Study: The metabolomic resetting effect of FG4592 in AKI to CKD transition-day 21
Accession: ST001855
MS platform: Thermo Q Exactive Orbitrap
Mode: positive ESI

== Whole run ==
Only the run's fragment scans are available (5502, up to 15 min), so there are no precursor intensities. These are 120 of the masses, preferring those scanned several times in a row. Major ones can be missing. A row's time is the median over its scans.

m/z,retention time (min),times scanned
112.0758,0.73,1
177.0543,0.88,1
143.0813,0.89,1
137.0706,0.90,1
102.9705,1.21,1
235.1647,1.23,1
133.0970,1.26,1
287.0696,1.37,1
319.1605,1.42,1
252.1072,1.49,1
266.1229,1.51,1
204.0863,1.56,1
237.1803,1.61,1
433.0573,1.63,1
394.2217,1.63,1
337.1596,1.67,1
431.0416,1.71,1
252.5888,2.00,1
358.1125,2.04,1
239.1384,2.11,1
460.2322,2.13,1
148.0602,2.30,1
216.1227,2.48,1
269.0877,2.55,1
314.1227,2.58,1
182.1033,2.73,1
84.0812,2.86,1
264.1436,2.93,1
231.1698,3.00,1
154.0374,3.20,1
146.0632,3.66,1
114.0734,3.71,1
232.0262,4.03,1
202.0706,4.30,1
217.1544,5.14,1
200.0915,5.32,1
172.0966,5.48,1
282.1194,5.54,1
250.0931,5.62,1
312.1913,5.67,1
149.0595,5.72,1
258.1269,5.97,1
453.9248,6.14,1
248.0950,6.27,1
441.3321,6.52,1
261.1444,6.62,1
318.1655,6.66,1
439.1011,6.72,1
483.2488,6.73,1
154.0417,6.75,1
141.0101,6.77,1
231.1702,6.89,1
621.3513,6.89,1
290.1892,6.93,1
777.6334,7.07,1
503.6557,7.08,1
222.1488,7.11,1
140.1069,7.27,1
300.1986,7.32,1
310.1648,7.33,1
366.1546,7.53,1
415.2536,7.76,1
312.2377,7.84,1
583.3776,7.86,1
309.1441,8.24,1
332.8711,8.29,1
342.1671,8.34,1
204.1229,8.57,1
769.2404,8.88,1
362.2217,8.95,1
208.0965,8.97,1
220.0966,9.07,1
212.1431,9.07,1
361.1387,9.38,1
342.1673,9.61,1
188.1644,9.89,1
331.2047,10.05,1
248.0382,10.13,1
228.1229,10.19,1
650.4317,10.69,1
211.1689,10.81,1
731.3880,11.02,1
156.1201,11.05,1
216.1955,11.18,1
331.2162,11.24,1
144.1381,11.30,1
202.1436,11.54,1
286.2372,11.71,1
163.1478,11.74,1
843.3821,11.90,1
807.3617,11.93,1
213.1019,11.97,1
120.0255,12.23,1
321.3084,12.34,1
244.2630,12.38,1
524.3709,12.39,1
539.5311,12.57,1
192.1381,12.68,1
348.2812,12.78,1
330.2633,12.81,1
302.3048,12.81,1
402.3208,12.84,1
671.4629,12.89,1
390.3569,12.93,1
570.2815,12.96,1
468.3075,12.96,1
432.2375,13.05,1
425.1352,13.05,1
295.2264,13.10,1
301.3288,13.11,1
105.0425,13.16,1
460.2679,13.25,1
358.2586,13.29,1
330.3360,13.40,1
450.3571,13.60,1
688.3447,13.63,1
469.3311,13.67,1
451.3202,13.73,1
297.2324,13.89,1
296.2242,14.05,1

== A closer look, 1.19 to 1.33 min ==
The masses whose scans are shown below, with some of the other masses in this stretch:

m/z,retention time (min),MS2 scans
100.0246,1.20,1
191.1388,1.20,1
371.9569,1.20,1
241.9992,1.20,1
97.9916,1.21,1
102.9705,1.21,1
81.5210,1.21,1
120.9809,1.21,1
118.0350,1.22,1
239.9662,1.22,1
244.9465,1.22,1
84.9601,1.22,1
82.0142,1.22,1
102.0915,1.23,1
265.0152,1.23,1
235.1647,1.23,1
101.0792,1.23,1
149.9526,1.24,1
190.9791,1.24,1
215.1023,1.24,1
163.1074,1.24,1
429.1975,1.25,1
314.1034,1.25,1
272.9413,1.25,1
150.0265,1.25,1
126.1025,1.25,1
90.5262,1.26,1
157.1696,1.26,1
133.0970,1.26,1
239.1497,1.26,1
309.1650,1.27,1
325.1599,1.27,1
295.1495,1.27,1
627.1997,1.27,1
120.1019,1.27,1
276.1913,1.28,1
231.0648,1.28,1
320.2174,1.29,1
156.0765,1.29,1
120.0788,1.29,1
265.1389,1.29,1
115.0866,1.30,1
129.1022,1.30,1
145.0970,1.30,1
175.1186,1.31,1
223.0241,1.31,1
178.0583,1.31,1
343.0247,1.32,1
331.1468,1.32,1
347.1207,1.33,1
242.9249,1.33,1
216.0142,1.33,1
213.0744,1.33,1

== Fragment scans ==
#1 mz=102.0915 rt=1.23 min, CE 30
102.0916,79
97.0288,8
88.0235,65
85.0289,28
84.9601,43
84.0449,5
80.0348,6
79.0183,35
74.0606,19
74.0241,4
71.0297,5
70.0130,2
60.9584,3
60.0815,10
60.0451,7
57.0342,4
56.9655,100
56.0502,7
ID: Tentative composition C5H12NO+. Some main peaks are unassigned, so the spectrum may be mixed. The spectrum may be mixed.

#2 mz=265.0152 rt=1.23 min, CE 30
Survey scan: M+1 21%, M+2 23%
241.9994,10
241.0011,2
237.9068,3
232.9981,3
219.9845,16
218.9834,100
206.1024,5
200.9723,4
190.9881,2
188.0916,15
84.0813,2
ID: Likely inorganic or metal-containing ion.

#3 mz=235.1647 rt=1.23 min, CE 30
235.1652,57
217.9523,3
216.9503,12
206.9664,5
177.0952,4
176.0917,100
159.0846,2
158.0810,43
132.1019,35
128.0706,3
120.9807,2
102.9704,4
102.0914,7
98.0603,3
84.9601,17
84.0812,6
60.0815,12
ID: Ion formula C10H23N2O4+; adduct and structure open.
Peaks:
60.0815 C3H10N+
84.0812 C5H10N+
102.0914 C5H12NO+
132.1019 C6H14NO2+
158.0810 C7H12NO3+
176.0917 C7H14NO4+ (loss of C3H9N)
235.1652 C10H23N2O4+ (precursor)

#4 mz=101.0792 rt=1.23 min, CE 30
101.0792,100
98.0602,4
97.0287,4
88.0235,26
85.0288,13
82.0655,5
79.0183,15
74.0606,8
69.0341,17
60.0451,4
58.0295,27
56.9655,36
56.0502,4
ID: No confident formula. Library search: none. The spectrum may be mixed.

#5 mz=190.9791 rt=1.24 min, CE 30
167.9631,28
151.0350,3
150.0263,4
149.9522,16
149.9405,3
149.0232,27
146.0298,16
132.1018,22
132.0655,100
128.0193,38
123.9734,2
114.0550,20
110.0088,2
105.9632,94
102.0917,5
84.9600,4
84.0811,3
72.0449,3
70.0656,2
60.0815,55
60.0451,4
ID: No confident formula. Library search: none. The spectrum may be mixed.

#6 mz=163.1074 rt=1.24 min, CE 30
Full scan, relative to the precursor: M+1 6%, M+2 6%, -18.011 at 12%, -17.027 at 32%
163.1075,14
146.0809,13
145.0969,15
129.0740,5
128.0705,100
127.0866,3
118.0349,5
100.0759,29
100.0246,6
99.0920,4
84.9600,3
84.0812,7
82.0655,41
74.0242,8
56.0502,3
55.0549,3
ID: 5-hydroxylysine, C6H14N2O3, [M+H]+, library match (level 2). SMILES NCC(O)CCC(N)C(=O)O No standard was run, so an isomer is possible. Compound class: Organic acids and derivatives > Carboxylic acids and derivatives.
Peaks:
55.0549 C4H7+
56.0502 C3H6N+
74.0242 C2H4NO2+ (loss of C4H11NO)
82.0655 C5H8N+
84.0812 C5H10N+ (loss of CH5NO3)
99.0920 C5H11N2+ (loss of CH2O2 + H2O)
100.0759 C5H10NO+ (loss of CH5NO2)
127.0866 C6H11N2O+ (loss of 2 H2O)
128.0705 C6H10NO2+ (loss of H2O + NH3)
145.0969 C6H13N2O2+ (loss of H2O)
146.0809 C6H12NO3+ (loss of NH3)
163.1075 C6H15N2O3+ (precursor)

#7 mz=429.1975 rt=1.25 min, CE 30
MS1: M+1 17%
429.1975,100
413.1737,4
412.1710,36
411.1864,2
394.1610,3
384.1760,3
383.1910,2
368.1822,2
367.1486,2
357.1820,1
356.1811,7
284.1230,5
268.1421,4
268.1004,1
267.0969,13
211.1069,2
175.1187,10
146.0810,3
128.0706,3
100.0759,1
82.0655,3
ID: Neutral losses: NH3 to 412.1710. Fragments with one fitting formula: 146.0810 C6H12NO3+, 128.0706 C6H10NO2+, 82.0655 C5H8N+. No confident formula. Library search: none.

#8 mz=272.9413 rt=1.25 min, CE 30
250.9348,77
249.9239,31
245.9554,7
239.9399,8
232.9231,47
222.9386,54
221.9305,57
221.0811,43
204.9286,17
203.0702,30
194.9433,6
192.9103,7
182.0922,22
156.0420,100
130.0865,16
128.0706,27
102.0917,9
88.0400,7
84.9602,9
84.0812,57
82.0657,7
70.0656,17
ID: Likely inorganic or metal-containing ion. This scan alone may not settle the call.

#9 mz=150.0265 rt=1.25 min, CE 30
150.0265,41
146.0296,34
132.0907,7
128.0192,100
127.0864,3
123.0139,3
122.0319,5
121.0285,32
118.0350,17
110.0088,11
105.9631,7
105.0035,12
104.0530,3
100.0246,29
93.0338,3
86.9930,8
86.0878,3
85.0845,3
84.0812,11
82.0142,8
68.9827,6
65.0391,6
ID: No confident formula. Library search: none. The spectrum may be mixed.

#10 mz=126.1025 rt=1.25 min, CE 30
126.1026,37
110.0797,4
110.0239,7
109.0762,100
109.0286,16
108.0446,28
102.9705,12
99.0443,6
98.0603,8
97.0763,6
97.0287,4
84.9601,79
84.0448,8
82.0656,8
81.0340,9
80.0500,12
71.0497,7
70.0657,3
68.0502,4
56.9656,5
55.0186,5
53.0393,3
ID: Likely formula C6H11N3 ([M+H]+, ion C6H12N3+). The spectrum may be mixed.

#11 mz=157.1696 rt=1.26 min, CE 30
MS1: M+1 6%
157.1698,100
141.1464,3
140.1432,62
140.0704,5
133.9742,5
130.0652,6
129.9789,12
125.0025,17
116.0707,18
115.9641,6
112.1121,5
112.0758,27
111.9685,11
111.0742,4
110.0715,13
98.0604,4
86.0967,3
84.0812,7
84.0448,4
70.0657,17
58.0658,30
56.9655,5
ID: Likely formula C9H20N2 ([M+H]+, ion C9H21N2+).
Peaks:
58.0658 C3H8N+ (loss of C6H13N)
70.0657 C4H8N+ (loss of C5H13N)
84.0812 C5H10N+ (loss of C4H11N)
86.0967 C5H12N+ (loss of C4H9N)
112.1121 C7H14N+ (loss of C2H7N)
140.1432 C9H18N+ (loss of NH3)
157.1698 C9H21N2+ (precursor)

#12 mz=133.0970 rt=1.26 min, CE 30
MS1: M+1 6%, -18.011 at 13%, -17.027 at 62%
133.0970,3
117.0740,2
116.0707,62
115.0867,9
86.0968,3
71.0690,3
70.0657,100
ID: Likely Ornithine, NCCCC(N)C(=O)O (C5H12N2O2, [M+H]+). Likely class: Carboxylic acids and derivatives.
Structure candidates for C5H12N2O2 [M+H]+, most likely first:
Ornithine, NCCCC(N)C(=O)O 83%
other 17%
Peaks:
70.0657 C4H8N+ (loss of CH5NO2)
115.0867 C5H11N2O+ (loss of H2O)
116.0707 C5H10NO2+ (loss of NH3)
133.0970 C5H13N2O2+ (precursor)

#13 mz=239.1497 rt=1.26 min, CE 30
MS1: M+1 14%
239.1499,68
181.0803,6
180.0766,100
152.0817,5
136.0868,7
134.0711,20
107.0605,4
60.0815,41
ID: Ion formula C11H19N4O2+; adduct and structure open.
Peaks:
60.0815 C3H10N+
107.0605 C6H7N2+
134.0711 C7H8N3+
136.0868 C7H10N3+
152.0817 C7H10N3O+ (loss of C4H9NO)
180.0766 C8H10N3O2+ (loss of C3H9N)
239.1499 C11H19N4O2+ (precursor)

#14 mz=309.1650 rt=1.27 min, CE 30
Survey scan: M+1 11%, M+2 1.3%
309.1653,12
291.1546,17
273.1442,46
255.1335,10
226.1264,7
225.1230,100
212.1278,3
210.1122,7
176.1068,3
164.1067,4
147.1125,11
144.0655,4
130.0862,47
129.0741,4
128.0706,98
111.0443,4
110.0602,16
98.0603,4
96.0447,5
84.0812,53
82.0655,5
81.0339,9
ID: Neutral formula C12H24N2O7 ([M+H]+); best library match fructosyl-lysine, SMILES NC(CCCCNCC(=O)C(O)C(O)C(O)CO)C(=O)O.
Peaks:
81.0339 C5H5O+
82.0655 C5H8N+
84.0812 C5H10N+
96.0447 C5H6NO+
98.0603 C5H8NO+
110.0602 C6H8NO+
111.0443 C6H7O2+
128.0706 C6H10NO2+
130.0862 C6H12NO2+
144.0655 C6H10NO3+
147.1125 C6H15N2O2+
164.1067 C10H14NO+
176.1068 C11H14NO+
212.1278 C11H18NO3+
225.1230 C11H17N2O3+
255.1335 C12H19N2O4+ (loss of 3 H2O)
273.1442 C12H21N2O5+ (loss of 2 H2O)
291.1546 C12H23N2O6+ (loss of H2O)
309.1653 C12H25N2O7+ (precursor)

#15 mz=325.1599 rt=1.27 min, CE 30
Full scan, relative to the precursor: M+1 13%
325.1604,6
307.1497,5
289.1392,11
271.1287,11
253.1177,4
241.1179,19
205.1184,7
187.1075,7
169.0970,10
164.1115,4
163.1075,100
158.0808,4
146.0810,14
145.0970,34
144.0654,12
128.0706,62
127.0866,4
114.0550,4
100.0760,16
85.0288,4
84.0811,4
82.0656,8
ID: Likely 5-(beta-galactosyloxy)-lysine, NCC(CCC(N)C(=O)O)OC1OC(CO)C(O)C(O)C1O or a close isomer (C12H24N2O8, [M+H]+).
Peaks:
82.0656 C5H8N+
84.0811 C5H10N+
100.0760 C5H10NO+
114.0550 C5H8NO2+
127.0866 C6H11N2O+
128.0706 C6H10NO2+
144.0654 C6H10NO3+
145.0970 C6H13N2O2+
146.0810 C6H12NO3+
158.0808 C7H12NO3+
163.1075 C6H15N2O3+
169.0970 C8H13N2O2+
187.1075 C8H15N2O3+
205.1184 C8H17N2O4+
241.1179 C11H17N2O4+
271.1287 C12H19N2O5+ (loss of 3 H2O)
289.1392 C12H21N2O6+ (loss of 2 H2O)
307.1497 C12H23N2O7+ (loss of H2O)
325.1604 C12H25N2O8+ (precursor)

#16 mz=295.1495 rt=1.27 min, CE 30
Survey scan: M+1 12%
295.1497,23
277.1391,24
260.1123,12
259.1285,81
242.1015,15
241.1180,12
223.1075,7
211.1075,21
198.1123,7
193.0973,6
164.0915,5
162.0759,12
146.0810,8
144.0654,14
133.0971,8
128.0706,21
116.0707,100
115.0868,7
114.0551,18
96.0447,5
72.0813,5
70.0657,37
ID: Likely formula C11H22N2O7 ([M+H]+, ion C11H23N2O7+).
Structure candidates for C11H22N2O7 [M+H]+, most likely first:
NCCCC(NCC(=O)C(O)C(O)C(O)CO)C(=O)O 15%
NC(CCCNCC(=O)C(O)C(O)C(O)CO)C(=O)O (in silico) 12%
NC(CCCNCC1(O)OCC(O)C(O)C1O)C(=O)O 4%
other 69%
Peaks:
70.0657 C4H8N+
72.0813 C4H10N+
96.0447 C5H6NO+
114.0551 C5H8NO2+
115.0868 C5H11N2O+
116.0707 C5H10NO2+
128.0706 C6H10NO2+
133.0971 C5H13N2O2+
144.0654 C6H10NO3+
146.0810 C6H12NO3+
162.0759 C6H12NO4+
164.0915 C6H14NO4+
193.0973 C10H13N2O2+
198.1123 C10H16NO3+
211.1075 C10H15N2O3+
223.1075 C11H15N2O3+
241.1180 C11H17N2O4+ (loss of 3 H2O)
259.1285 C11H19N2O5+ (loss of 2 H2O)
260.1123 C11H18NO6+ (loss of H2O + NH3)
277.1391 C11H21N2O6+ (loss of H2O)
295.1497 C11H23N2O7+ (precursor)

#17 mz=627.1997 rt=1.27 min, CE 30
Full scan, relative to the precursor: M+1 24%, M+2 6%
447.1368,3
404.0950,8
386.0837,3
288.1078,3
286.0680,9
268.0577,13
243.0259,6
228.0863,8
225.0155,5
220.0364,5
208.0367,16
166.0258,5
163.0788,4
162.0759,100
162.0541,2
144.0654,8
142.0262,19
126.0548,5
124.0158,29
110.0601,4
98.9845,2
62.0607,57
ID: Formula candidates: C20H40N2O18P+ 0.79. If C20H40N2O18P+: fragments: 404.0950 C12H23NO12P+, 286.0680 C8H17NO8P+, 268.0577 C8H15NO7P+, 228.0863 C10H14NO5+, 220.0364 C7H11NO5P+, 208.0367 C6H11NO5P+, 166.0258 C4H9NO4P+, 162.0759 C6H12NO4+, 144.0654 C6H10NO3+, 142.0262 C2H9NO4P+, 126.0548 C6H8NO2+, 124.0158 C2H7NO3P+, 110.0601 C6H8NO+, 62.0607 C2H8NO+. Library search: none.

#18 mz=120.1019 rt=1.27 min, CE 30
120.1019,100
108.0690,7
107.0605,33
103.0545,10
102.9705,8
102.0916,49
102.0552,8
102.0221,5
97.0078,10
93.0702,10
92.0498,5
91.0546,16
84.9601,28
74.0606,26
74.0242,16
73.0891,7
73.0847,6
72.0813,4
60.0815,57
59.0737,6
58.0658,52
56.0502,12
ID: Ion formula C5H14NO2+; adduct and structure open.
Peaks:
56.0502 C3H6N+
58.0658 C3H8N+ (loss of C2H6O2)
60.0815 C3H10N+ (loss of C2H4O2)
72.0813 C4H10N+ (loss of CH4O2)
74.0606 C3H8NO+ (loss of C2H6O)
102.0916 C5H12NO+ (loss of H2O)
120.1019 C5H14NO2+ (precursor)

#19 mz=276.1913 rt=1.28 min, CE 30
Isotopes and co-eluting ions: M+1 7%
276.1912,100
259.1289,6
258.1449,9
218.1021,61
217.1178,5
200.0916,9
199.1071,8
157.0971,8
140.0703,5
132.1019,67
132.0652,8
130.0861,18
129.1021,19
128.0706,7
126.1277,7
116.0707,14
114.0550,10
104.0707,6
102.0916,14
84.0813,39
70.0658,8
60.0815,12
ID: Tentative composition C12H26N3O4+. Likely class: Carboxylic acids and derivatives.
Peaks:
60.0815 C3H10N+
70.0658 C4H8N+
84.0813 C5H10N+
102.0916 C5H12NO+
104.0707 C4H10NO2+
114.0550 C5H8NO2+
116.0707 C5H10NO2+
126.1277 C8H16N+
128.0706 C6H10NO2+
129.1021 C6H13N2O+
130.0861 C6H12NO2+
132.0652 C5H10NO3+
132.1019 C6H14NO2+
140.0703 C7H10NO2+
157.0971 C7H13N2O2+
199.1071 C9H15N2O3+
217.1178 C9H17N2O4+ (loss of C3H9N)
276.1912 C12H26N3O4+ (precursor)

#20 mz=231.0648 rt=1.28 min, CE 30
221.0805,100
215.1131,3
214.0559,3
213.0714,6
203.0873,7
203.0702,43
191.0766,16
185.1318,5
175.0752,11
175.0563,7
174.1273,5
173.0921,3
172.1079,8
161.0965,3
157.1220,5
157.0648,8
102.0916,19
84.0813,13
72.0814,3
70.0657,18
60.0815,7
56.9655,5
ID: Neutral losses: CO to 203.0702. Fragments with one fitting formula: 102.0916 C5H12NO+, 84.0813 C5H10N+, 70.0657 C4H8N+, 60.0815 C3H10N+. Commonly read as 70.0657 (proline immonium), though other structures fit. No confident formula. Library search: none.

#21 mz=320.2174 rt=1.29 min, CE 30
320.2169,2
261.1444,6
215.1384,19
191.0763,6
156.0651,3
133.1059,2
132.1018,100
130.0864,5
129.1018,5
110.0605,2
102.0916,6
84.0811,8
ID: Fragments with one fitting formula: 132.1018 C6H14NO2+, 130.0864 C6H12NO2+, 102.0916 C5H12NO+, 84.0811 C5H10N+. Formula candidates: C14H30N3O5+ 0.48. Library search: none.

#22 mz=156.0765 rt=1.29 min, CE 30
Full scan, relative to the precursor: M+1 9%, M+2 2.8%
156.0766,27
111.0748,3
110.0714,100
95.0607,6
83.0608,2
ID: Best structure, with high confidence: histidine, NC(Cc1c[nH]cn1)C(=O)O (C6H9N3O2, [M+H]+). Likely class: Carboxylic acids and derivatives.
Structure candidates for C6H9N3O2 [M+H]+, most likely first:
histidine, NC(Cc1c[nH]cn1)C(=O)O 91%
other 9%
Peaks:
95.0607 C5H7N2+ (loss of CH3NO2)
110.0714 C5H8N3+ histidine immonium
156.0766 C6H10N3O2+ (precursor)

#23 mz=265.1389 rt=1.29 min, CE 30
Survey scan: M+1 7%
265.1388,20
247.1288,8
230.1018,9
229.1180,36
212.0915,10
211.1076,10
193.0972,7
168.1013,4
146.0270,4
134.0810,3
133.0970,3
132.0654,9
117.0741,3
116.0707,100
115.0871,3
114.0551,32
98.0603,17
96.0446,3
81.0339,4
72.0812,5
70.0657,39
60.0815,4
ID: Likely formula C10H20N2O6 ([M+H]+, ion C10H21N2O6+). Likely class: Carboxylic acids and derivatives.
Peaks:
70.0657 C4H8N+
72.0812 C4H10N+
81.0339 C5H5O+
98.0603 C5H8NO+
114.0551 C5H8NO2+
116.0707 C5H10NO2+
132.0654 C5H10NO3+
193.0972 C10H13N2O2+
211.1076 C10H15N2O3+ (loss of 3 H2O)
212.0915 C10H14NO4+ (loss of 2 H2O + NH3)
229.1180 C10H17N2O4+ (loss of 2 H2O)
230.1018 C10H16NO5+ (loss of H2O + NH3)
247.1288 C10H19N2O5+ (loss of H2O)
265.1388 C10H21N2O6+ (precursor)

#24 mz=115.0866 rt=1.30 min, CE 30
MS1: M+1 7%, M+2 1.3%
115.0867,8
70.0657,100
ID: Elutes with scan 12, and together they fit one molecule, C5H12N2O2, as [M+H]+ there and [M+H-H2O]+ here. The ion is then C5H11N2O+.
Structure candidates, most likely first:
3-aminopiperidin-2-one, NC1CCCNC1=O as [M+H]+ 34%
Ornithine, NCCCC(N)C(=O)O as [M+H-H2O]+ 28%
prolinamide, NC(=O)C1CCCN1 as [M+H]+ 7%
other 31%
Peaks:
70.0657 C4H8N+ (loss of CH3NO)
115.0867 C5H11N2O+ (precursor)

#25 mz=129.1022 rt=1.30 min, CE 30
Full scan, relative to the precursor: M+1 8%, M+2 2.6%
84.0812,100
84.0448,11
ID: Likely formula C6H12N2O ([M+H]+, ion C6H13N2O+).
Structure candidates for C6H12N2O [M+H]+, most likely first:
5-(dimethylamino)pyrrolidin-2-one, CN(C)C1CCC(=O)N1 8%
NC1CCCCNC1=O 6%
other 86%
Peaks:
84.0448 C4H6NO+ (loss of C2H7N)
84.0812 C5H10N+ (loss of CH3NO)

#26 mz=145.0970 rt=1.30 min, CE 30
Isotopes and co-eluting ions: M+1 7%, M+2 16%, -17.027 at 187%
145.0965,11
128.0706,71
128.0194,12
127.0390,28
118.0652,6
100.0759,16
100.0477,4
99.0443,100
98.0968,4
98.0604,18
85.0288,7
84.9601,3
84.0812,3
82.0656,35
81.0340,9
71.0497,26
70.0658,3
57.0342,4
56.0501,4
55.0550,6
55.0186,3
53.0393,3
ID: Appears at about the same time as scan 6, and together they fit one molecule, C6H14N2O3, as [M+H]+ there and [M+H-H2O]+ here. The ion is then C6H13N2O2+.
Peaks:
55.0550 C4H7+ (loss of C2H6N2O2)
57.0342 C3H5O+ (loss of C3H8N2O)
71.0497 C4H7O+ (loss of C2H6N2O)
81.0340 C5H5O+
82.0656 C5H8N+ (loss of CH5NO2)
85.0288 C4H5O2+ (loss of C2H8N2)
98.0604 C5H8NO+ (loss of CH5NO)
99.0443 C5H7O2+ (loss of CH6N2)
100.0759 C5H10NO+ (loss of CH3NO)
128.0706 C6H10NO2+ (loss of NH3)
145.0965 C6H13N2O2+ (precursor)

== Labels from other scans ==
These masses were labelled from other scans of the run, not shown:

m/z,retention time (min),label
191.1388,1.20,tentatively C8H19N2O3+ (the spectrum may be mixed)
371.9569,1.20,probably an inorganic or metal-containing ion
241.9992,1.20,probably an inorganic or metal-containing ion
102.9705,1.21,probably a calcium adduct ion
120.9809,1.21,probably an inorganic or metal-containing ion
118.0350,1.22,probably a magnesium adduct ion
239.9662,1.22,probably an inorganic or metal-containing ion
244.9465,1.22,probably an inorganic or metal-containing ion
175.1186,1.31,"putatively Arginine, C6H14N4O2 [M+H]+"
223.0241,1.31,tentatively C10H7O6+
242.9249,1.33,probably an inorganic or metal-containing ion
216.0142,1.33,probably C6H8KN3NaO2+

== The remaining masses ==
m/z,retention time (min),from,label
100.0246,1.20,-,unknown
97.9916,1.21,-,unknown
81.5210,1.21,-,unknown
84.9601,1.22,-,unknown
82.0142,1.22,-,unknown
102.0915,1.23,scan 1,tentatively C5H12NO+ (the spectrum may be mixed)
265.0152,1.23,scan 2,probably an inorganic or metal-containing ion
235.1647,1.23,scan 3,C10H23N2O4+
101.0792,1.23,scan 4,unknown
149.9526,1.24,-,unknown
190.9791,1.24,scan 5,unknown
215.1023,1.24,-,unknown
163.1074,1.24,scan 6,"putatively 5-hydroxylysine, C6H14N2O3 [M+H]+"
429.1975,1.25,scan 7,unknown
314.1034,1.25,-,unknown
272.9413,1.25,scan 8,probably an inorganic or metal-containing ion
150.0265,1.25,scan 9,unknown
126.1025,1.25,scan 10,probably C6H11N3 [M+H]+ (the spectrum may be mixed)
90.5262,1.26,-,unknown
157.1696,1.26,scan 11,probably C9H20N2 [M+H]+
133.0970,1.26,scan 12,"likely Ornithine, C5H12N2O2 [M+H]+"
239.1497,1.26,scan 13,C11H19N4O2+
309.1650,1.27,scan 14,"putatively fructosyl-lysine, C12H24N2O7 [M+H]+"
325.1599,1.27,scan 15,"likely 5-(beta-galactosyloxy)-lysine or an isomer, C12H24N2O8 [M+H]+"
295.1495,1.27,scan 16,probably C11H22N2O7 [M+H]+
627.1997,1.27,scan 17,unknown
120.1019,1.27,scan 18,C5H14NO2+
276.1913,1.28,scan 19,tentatively C12H26N3O4+
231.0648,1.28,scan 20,unknown
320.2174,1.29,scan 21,unknown
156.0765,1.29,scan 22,"histidine, C6H9N3O2 [M+H]+"
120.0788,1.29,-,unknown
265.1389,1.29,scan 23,probably C10H20N2O6 [M+H]+
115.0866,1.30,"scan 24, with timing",probably [M+H-H2O]+ of the molecule that gives 133.0970 (likely Ornithine)
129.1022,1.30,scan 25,probably C6H12N2O [M+H]+
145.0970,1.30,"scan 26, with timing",probably [M+H-H2O]+ of the molecule that gives 163.1074 (putatively 5-hydroxylysine)
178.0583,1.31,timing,probably [M+Na]+ of the molecule that gives 156.0765 (histidine)
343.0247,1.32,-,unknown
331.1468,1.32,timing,probably [M+Na]+ of the molecule that gives 309.1650 (putatively fructosyl-lysine)
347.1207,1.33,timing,probably [M+K]+ of the molecule that gives 309.1650 (putatively fructosyl-lysine)
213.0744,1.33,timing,probably [M+K]+ of the molecule that gives 175.1186 (putatively Arginine)

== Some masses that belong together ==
- At 1.24 min, 2 masses probably come from one molecule, putatively 5-hydroxylysine (C6H14N2O3): 163.1074 [M+H]+ and 145.0970 [M+H-H2O]+.
- At 1.26 min, 2 masses probably come from one molecule, likely Ornithine (C5H12N2O2): 133.0970 [M+H]+ and 115.0866 [M+H-H2O]+.
- At 1.27 min, 3 masses probably come from one molecule, putatively fructosyl-lysine (C12H24N2O7): 309.1650 [M+H]+, 331.1468 [M+Na]+ and 347.1207 [M+K]+.
- At 1.29 min, 2 masses probably come from one molecule, histidine (C6H9N3O2): 156.0765 [M+H]+ and 178.0583 [M+Na]+.
- At 1.31 min, 2 masses probably come from one molecule, putatively Arginine (C6H14N4O2): 175.1186 [M+H]+ and 213.0744 [M+K]+.